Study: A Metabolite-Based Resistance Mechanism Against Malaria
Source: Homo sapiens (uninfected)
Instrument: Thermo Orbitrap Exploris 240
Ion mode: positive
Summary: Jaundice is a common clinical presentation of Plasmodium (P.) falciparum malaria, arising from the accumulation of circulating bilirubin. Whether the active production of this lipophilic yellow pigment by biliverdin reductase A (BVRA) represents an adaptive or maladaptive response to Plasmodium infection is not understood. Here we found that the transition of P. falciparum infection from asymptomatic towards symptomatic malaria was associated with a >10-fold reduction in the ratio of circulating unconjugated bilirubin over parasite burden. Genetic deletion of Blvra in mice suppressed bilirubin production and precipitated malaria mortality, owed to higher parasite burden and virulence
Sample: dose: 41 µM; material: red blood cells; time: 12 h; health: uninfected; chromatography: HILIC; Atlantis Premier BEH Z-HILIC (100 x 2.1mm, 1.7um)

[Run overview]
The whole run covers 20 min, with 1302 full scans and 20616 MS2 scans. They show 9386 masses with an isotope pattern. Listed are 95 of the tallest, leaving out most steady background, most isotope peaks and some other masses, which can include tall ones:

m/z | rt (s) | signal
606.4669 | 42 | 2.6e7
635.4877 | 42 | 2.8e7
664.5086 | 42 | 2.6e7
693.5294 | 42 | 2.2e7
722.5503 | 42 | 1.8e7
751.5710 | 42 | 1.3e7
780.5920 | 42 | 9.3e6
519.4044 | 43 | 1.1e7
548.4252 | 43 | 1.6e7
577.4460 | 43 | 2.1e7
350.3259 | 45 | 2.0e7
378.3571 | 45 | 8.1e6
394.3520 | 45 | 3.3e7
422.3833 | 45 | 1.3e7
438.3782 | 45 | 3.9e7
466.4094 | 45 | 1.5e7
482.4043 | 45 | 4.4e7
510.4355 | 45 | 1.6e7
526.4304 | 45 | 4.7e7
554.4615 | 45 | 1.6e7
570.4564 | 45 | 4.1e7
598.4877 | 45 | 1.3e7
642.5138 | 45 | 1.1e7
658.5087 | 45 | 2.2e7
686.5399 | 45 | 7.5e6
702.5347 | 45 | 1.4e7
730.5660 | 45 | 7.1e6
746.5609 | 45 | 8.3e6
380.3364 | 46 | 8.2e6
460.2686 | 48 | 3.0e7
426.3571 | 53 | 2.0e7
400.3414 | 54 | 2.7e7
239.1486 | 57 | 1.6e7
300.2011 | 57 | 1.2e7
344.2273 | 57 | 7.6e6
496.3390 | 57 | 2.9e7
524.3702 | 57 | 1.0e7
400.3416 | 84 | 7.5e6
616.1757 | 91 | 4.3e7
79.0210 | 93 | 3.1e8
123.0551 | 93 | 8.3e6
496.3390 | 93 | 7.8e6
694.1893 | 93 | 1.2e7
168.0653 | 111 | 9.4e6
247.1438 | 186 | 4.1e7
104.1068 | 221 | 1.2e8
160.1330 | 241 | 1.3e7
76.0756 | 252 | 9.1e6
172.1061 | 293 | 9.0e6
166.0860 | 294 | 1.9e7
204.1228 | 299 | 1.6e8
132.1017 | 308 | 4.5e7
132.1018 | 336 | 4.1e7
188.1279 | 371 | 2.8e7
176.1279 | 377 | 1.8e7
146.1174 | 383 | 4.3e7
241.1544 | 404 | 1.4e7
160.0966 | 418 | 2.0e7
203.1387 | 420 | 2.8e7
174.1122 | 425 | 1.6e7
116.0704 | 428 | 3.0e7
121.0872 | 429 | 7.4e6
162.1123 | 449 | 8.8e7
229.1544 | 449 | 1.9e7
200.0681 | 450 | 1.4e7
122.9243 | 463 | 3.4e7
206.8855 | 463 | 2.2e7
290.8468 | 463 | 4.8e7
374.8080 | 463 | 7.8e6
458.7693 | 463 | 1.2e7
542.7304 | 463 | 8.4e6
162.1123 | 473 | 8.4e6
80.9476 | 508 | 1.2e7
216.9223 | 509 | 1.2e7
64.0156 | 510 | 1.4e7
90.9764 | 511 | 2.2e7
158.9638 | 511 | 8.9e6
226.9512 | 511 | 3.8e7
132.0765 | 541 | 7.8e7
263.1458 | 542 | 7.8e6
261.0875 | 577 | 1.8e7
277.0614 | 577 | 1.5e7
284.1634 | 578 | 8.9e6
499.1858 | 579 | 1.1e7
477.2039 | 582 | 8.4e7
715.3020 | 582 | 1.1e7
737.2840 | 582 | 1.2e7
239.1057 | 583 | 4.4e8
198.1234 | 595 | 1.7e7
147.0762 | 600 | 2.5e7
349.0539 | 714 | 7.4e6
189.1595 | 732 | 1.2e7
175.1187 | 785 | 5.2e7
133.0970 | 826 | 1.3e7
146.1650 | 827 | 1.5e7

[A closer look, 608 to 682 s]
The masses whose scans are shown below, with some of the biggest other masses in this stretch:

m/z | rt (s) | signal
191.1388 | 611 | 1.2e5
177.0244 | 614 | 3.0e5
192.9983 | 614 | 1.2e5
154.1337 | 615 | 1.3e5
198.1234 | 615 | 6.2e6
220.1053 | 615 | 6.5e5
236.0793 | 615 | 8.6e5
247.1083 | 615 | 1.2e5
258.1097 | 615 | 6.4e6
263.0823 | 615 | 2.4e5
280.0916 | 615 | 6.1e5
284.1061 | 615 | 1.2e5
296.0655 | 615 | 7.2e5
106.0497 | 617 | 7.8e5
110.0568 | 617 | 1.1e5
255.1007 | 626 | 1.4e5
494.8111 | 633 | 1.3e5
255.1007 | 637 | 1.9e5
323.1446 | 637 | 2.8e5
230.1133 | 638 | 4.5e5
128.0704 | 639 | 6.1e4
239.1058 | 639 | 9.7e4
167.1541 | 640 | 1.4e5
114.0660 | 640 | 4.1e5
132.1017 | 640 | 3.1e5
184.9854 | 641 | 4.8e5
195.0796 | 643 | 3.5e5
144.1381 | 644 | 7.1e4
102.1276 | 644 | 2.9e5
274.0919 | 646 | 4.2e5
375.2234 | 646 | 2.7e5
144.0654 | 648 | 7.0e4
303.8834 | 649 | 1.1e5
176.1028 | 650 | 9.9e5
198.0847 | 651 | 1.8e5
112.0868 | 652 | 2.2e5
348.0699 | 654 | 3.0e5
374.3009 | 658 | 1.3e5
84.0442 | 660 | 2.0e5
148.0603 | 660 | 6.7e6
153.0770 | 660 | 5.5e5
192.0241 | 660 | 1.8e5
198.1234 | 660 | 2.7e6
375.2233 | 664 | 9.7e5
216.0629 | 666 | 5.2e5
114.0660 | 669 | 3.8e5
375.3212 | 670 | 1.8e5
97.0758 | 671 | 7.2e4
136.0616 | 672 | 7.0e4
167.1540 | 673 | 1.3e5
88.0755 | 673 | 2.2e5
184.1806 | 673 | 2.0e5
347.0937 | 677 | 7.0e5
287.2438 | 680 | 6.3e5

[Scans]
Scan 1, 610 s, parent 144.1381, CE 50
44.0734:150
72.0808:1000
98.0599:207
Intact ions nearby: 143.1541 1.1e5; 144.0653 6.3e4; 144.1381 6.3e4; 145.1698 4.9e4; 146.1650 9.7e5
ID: Ion C8H18NO+, likely [M+H]+ of C8H17NO; structure open. Estimated probability 0.76. The spectrum may be mixed.
Fragment ions: 72.0808 = C4H10N+

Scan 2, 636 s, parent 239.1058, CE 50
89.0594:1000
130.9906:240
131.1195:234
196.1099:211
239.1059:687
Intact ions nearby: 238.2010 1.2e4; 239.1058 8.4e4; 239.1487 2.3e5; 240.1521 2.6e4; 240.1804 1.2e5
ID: Ion formula probably C8H19N2O4S+. Estimated probability 0.60. The spectrum may be mixed.
Fragment ions: 239.1059 = precursor; 130.9906 = C3H3N2O2S+; 89.0594 = C4H9O2+
Structure candidates for C8H18N2O4S [M+H]+, most likely first: 4-(2-Hydroxyethyl)-1-piperazineethanesulfonic acid, O=S(=O)(O)CCN1CCN(CCO)CC1, p=34%; not listed, p=66%

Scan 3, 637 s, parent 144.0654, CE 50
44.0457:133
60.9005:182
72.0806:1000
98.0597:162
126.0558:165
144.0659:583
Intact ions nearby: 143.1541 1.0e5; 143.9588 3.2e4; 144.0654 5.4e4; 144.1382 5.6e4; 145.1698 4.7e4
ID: Ion C6H10NO3+, likely [M+H]+ of C6H9NO3; structure open. Estimated probability 0.83. The spectrum may be mixed.
Fragment ions: 144.0659 = precursor; 126.0558 = C6H8NO2+; 98.0597 = C5H8NO+; 72.0806 = C4H10N+
Structure candidates for C6H9NO3 [M+H]+, most likely first: Trimethadione, CN1C(=O)OC(C)(C)C1=O, p=41%; 4,6-dimethylmorpholine-2,3-dione, CC1CN(C)C(=O)C(=O)O1, p=4%; not listed, p=55%

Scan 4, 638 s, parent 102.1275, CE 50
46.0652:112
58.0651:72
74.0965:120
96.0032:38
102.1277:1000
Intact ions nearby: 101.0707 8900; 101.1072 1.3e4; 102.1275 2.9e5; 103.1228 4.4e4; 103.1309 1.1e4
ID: Likely Triethylamine, CCN(CC)CC (C6H15N, [M+H]+). Estimated probability 0.71. Class: Organonitrogen compounds.
Fragment ions: 102.1277 = precursor; 74.0965 = C4H12N+; 58.0651 = C3H8N+; 46.0652 = C2H8N+
Structure candidates for C6H15N [M+H]+, most likely first: Triethylamine, CCN(CC)CC, p=71%; not listed, p=29%

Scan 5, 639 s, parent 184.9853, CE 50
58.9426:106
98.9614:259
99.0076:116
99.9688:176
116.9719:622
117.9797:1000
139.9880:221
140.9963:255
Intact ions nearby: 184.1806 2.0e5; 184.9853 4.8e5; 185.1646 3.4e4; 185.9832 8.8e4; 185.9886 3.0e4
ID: Likely inorganic or metal-containing ion. Estimated probability 0.80.

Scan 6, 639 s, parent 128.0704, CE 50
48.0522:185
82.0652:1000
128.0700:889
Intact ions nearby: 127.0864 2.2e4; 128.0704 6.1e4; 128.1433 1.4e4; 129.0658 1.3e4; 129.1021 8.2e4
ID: Ion formula C6H10NO2+; adduct and structure open. This scan alone may not settle the call. Estimated probability 0.97.
Fragment ions: 128.0700 = precursor; 82.0652 = C5H8N+
Structure candidates for C6H9NO2 [M+H]+, most likely first: 2,3,4,5-tetrahydropyridine-2-carboxylic acid, O=C(O)C1CCCC=N1, p=15%; 4-Methylene-proline, C=C1CNC(C(=O)O)C1, p=9%; [(2R)-4-methylidenepyrrolidin-2-yl] formate, C=C1CNC(OC=O)C1, p=4%; Baikiain, O=C(O)C1CC=CCN1, p=3%; not listed, p=69%

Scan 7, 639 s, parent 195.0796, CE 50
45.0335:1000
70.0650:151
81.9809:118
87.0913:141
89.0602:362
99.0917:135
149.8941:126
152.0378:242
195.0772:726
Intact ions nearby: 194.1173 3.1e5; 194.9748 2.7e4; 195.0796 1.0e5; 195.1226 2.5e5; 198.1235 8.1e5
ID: Small ions: 99.0917 C5H11N2+, 87.0913 C4H11N2+, 70.0650 C4H8N+, 45.0335 C2H5O+. Often a marker: 70.0650 (proline immonium); isomers are possible. The spectrum may be mixed.

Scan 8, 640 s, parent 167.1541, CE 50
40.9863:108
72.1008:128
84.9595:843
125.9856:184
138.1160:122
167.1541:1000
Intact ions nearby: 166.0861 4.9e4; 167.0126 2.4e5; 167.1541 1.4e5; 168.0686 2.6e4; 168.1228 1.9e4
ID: Ion formula probably C10H19N2+. Some main peaks are unassigned, so the spectrum may be mixed. The spectrum may be mixed.

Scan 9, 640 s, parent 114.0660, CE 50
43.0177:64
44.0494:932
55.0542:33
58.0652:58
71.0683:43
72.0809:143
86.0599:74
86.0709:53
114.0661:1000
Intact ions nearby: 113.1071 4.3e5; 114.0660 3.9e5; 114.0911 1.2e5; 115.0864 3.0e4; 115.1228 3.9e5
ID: Likely Creatinine, CN1CC(=O)NC1=N (C4H7N3O, [M+H]+). Estimated probability 0.87. Class: Carboxylic acids and derivatives.
Fragment ions: 114.0661 = precursor; 86.0709 = C3H8N3+; 58.0652 = C3H8N+; 44.0494 = C2H6N+; 43.0177 = C2H3O+
Structure candidates for C4H7N3O [M+H]+, most likely first: Creatinine, CN1CC(=O)NC1=N, p=87%; not listed, p=13%

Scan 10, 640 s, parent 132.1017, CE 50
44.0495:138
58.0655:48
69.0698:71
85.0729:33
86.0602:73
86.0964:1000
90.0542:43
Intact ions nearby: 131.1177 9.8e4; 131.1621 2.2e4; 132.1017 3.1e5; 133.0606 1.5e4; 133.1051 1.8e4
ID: [M+H]+ of C6H13NO2; probably Leucine, CC(C)CC(N)C(=O)O or a near isomer. Estimated probability 0.82. Class: Carboxylic acids and derivatives.
Fragment ions: 90.0542 = C3H8NO2+; 86.0964 = C5H12N+; 86.0602 = C4H8NO+; 69.0698 = C5H9+; 58.0655 = C3H8N+; 44.0495 = C2H6N+

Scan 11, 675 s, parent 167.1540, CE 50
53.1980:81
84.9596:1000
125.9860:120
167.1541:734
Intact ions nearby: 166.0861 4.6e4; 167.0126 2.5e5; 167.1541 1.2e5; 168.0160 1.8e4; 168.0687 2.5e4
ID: Likely inorganic or metal-containing ion. This scan alone may not settle the call. Estimated probability 0.78. The spectrum may be mixed.

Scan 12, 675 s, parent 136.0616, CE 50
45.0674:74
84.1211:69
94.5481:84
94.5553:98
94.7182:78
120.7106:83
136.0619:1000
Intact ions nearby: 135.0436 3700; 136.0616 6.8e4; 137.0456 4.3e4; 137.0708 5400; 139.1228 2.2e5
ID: Ion formula C5H6N5+; adduct and structure open. This scan alone may not settle the call.

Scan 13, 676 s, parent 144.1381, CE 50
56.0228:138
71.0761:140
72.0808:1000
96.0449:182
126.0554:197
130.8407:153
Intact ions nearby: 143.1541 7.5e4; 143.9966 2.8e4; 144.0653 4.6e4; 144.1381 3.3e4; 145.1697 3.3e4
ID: Ion C8H18NO+, likely [M+H]+ of C8H17NO; structure open. Estimated probability 0.76. The spectrum may be mixed.
Fragment ions: 72.0808 = C4H10N+

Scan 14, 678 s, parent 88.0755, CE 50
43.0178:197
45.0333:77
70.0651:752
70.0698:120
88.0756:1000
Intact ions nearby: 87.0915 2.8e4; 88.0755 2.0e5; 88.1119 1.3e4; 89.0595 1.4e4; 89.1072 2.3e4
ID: Ion C4H10NO+, likely [M+H]+ of C4H9NO; structure open. Estimated probability 0.86.
Fragment ions: 88.0756 = precursor; 70.0651 = C4H8N+; 45.0333 = C2H5O+; 43.0178 = C2H3O+

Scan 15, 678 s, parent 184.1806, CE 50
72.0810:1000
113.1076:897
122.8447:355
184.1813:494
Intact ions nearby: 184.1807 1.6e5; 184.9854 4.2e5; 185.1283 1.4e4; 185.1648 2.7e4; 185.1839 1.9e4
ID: Ion C10H22N3+, likely [M+H]+ of C10H21N3; structure open. Estimated probability 0.72.
Fragment ions: 184.1813 = precursor; 113.1076 = C6H13N2+; 72.0810 = C4H10N+

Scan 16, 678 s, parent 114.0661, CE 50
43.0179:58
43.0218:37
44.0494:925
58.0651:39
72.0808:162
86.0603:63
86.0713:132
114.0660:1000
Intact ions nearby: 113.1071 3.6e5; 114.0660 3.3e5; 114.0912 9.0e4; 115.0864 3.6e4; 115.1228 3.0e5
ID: Likely Creatinine, CN1CC(=O)NC1=N (C4H7N3O, [M+H]+). Estimated probability 0.87. Class: Carboxylic acids and derivatives.
Fragment ions: 114.0660 = precursor; 86.0713 = C3H8N3+; 58.0651 = C3H8N+; 44.0494 = C2H6N+; 43.0179 = C2H3O+
Structure candidates for C4H7N3O [M+H]+, most likely first: Creatinine, CN1CC(=O)NC1=N, p=87%; not listed, p=13%

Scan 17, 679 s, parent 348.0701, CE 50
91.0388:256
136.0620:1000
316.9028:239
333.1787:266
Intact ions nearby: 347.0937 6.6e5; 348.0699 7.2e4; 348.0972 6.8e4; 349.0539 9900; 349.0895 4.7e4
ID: Ion C10H15N5O7P+, likely [M+H]+ of C10H14N5O7P; structure open. Estimated probability 0.83. The spectrum may be mixed.
Fragment ions: 136.0620 = C5H6N5+; 91.0388 = C3H7O3+

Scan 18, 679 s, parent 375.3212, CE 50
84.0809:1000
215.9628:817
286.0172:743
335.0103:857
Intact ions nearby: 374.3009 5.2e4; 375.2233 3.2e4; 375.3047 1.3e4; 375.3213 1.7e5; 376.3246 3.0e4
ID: Ion formula probably C20H43N2O4+. Some main peaks are unassigned, so the spectrum may be mixed.

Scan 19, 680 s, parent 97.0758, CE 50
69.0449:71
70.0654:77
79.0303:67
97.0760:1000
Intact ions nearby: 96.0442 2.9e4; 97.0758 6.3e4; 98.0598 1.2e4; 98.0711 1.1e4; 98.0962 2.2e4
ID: Ion C5H9N2+, likely [M+H]+ of C5H8N2; structure open. Estimated probability 0.78.
Fragment ions: 97.0760 = precursor; 70.0654 = C4H8N+; 69.0449 = C3H5N2+

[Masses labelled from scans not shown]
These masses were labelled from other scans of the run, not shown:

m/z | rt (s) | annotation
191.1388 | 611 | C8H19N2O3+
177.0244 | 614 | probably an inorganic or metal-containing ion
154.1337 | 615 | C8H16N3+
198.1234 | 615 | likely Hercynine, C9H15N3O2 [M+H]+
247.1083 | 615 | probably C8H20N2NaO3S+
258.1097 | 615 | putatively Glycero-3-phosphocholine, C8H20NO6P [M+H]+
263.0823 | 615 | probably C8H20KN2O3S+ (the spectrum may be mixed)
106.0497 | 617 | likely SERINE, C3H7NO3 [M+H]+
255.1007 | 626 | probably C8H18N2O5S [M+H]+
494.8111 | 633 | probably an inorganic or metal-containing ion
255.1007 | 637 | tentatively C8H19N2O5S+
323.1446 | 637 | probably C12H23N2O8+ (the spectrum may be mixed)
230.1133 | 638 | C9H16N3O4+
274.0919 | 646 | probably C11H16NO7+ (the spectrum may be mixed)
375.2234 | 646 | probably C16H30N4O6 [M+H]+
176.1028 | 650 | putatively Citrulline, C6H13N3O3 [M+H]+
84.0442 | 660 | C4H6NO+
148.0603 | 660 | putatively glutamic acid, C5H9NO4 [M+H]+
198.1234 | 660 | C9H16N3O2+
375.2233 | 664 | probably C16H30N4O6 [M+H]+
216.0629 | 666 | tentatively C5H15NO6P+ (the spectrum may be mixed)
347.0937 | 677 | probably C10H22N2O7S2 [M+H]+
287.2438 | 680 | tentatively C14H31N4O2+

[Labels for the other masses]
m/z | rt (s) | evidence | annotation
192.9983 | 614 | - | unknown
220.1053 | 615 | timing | probably [M+Na]+ of the molecule that gives 198.1234 (likely Hercynine)
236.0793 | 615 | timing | probably [M+K]+ of the molecule that gives 198.1234 (likely Hercynine)
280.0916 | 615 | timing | probably [M+Na]+ of the molecule that gives 258.1097 (putatively Glycero-3-phosphocholine)
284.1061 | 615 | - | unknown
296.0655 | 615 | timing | probably [M+K]+ of the molecule that gives 258.1097 (putatively Glycero-3-phosphocholine)
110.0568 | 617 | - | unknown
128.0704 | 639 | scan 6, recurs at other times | probably C6H10NO2+ (perhaps background, or a peak's tail)
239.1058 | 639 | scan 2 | tentatively C8H19N2O4S+ (the spectrum may be mixed)
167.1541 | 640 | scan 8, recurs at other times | tentatively C10H19N2+ (the spectrum may be mixed) (perhaps background, or a peak's tail)
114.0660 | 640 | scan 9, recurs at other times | likely Creatinine, C4H7N3O [M+H]+ (perhaps background, or a peak's tail)
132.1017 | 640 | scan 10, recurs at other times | likely Leucine or an isomer, C6H13NO2 [M+H]+ (perhaps background, or a peak's tail)
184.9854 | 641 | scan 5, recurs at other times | probably an inorganic or metal-containing ion (perhaps background, or a peak's tail)
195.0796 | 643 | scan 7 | unknown
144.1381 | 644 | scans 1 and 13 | probably C8H17NO [M+H]+ (the spectrum may be mixed)
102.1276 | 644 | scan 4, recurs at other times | likely Triethylamine, C6H15N [M+H]+, usually a lab contaminant (perhaps background, or a peak's tail)
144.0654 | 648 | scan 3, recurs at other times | probably C6H9NO3 [M+H]+ (the spectrum may be mixed) (perhaps background, or a peak's tail)
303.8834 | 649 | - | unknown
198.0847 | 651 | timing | probably [M+Na]+ of the molecule that gives 176.1028 (putatively Citrulline)
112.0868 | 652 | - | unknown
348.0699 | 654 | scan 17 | probably C10H14N5O7P [M+H]+ (the spectrum may be mixed)
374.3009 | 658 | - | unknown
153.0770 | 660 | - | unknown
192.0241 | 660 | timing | probably [M+2Na-H]+ of the molecule that gives 148.0603 (putatively glutamic acid)
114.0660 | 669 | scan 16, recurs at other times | likely Creatinine, C4H7N3O [M+H]+ (perhaps background, or a peak's tail)
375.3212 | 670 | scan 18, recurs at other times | tentatively C20H43N2O4+ (the spectrum may be mixed) (perhaps background, or a peak's tail)
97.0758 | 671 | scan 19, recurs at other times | probably C5H8N2 [M+H]+ (perhaps background, or a peak's tail)
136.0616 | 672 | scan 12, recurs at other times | probably C5H6N5+ (perhaps background, or a peak's tail)
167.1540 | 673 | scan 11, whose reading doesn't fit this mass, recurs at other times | unknown (perhaps background, or a peak's tail)
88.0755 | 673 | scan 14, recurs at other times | probably C4H9NO [M+H]+ (perhaps background, or a peak's tail)
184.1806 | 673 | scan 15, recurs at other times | probably C10H21N3 [M+H]+ (perhaps background, or a peak's tail)

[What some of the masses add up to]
- At 615 s, 3 masses probably come from one molecule, putatively Glycero-3-phosphocholine (C8H20NO6P): 258.1097 [M+H]+, 280.0916 [M+Na]+ and 296.0655 [M+K]+.
- At 615 s, 3 masses probably come from one molecule, likely Hercynine (C9H15N3O2): 198.1234 [M+H]+, 220.1053 [M+Na]+ and 236.0793 [M+K]+.
- At 650 s, 2 masses probably come from one molecule, putatively Citrulline (C6H13N3O3): 176.1028 [M+H]+ and 198.0847 [M+Na]+.
- At 660 s, 2 masses probably come from one molecule, putatively glutamic acid (C5H9NO4): 148.0603 [M+H]+ and 192.0241 [M+2Na-H]+.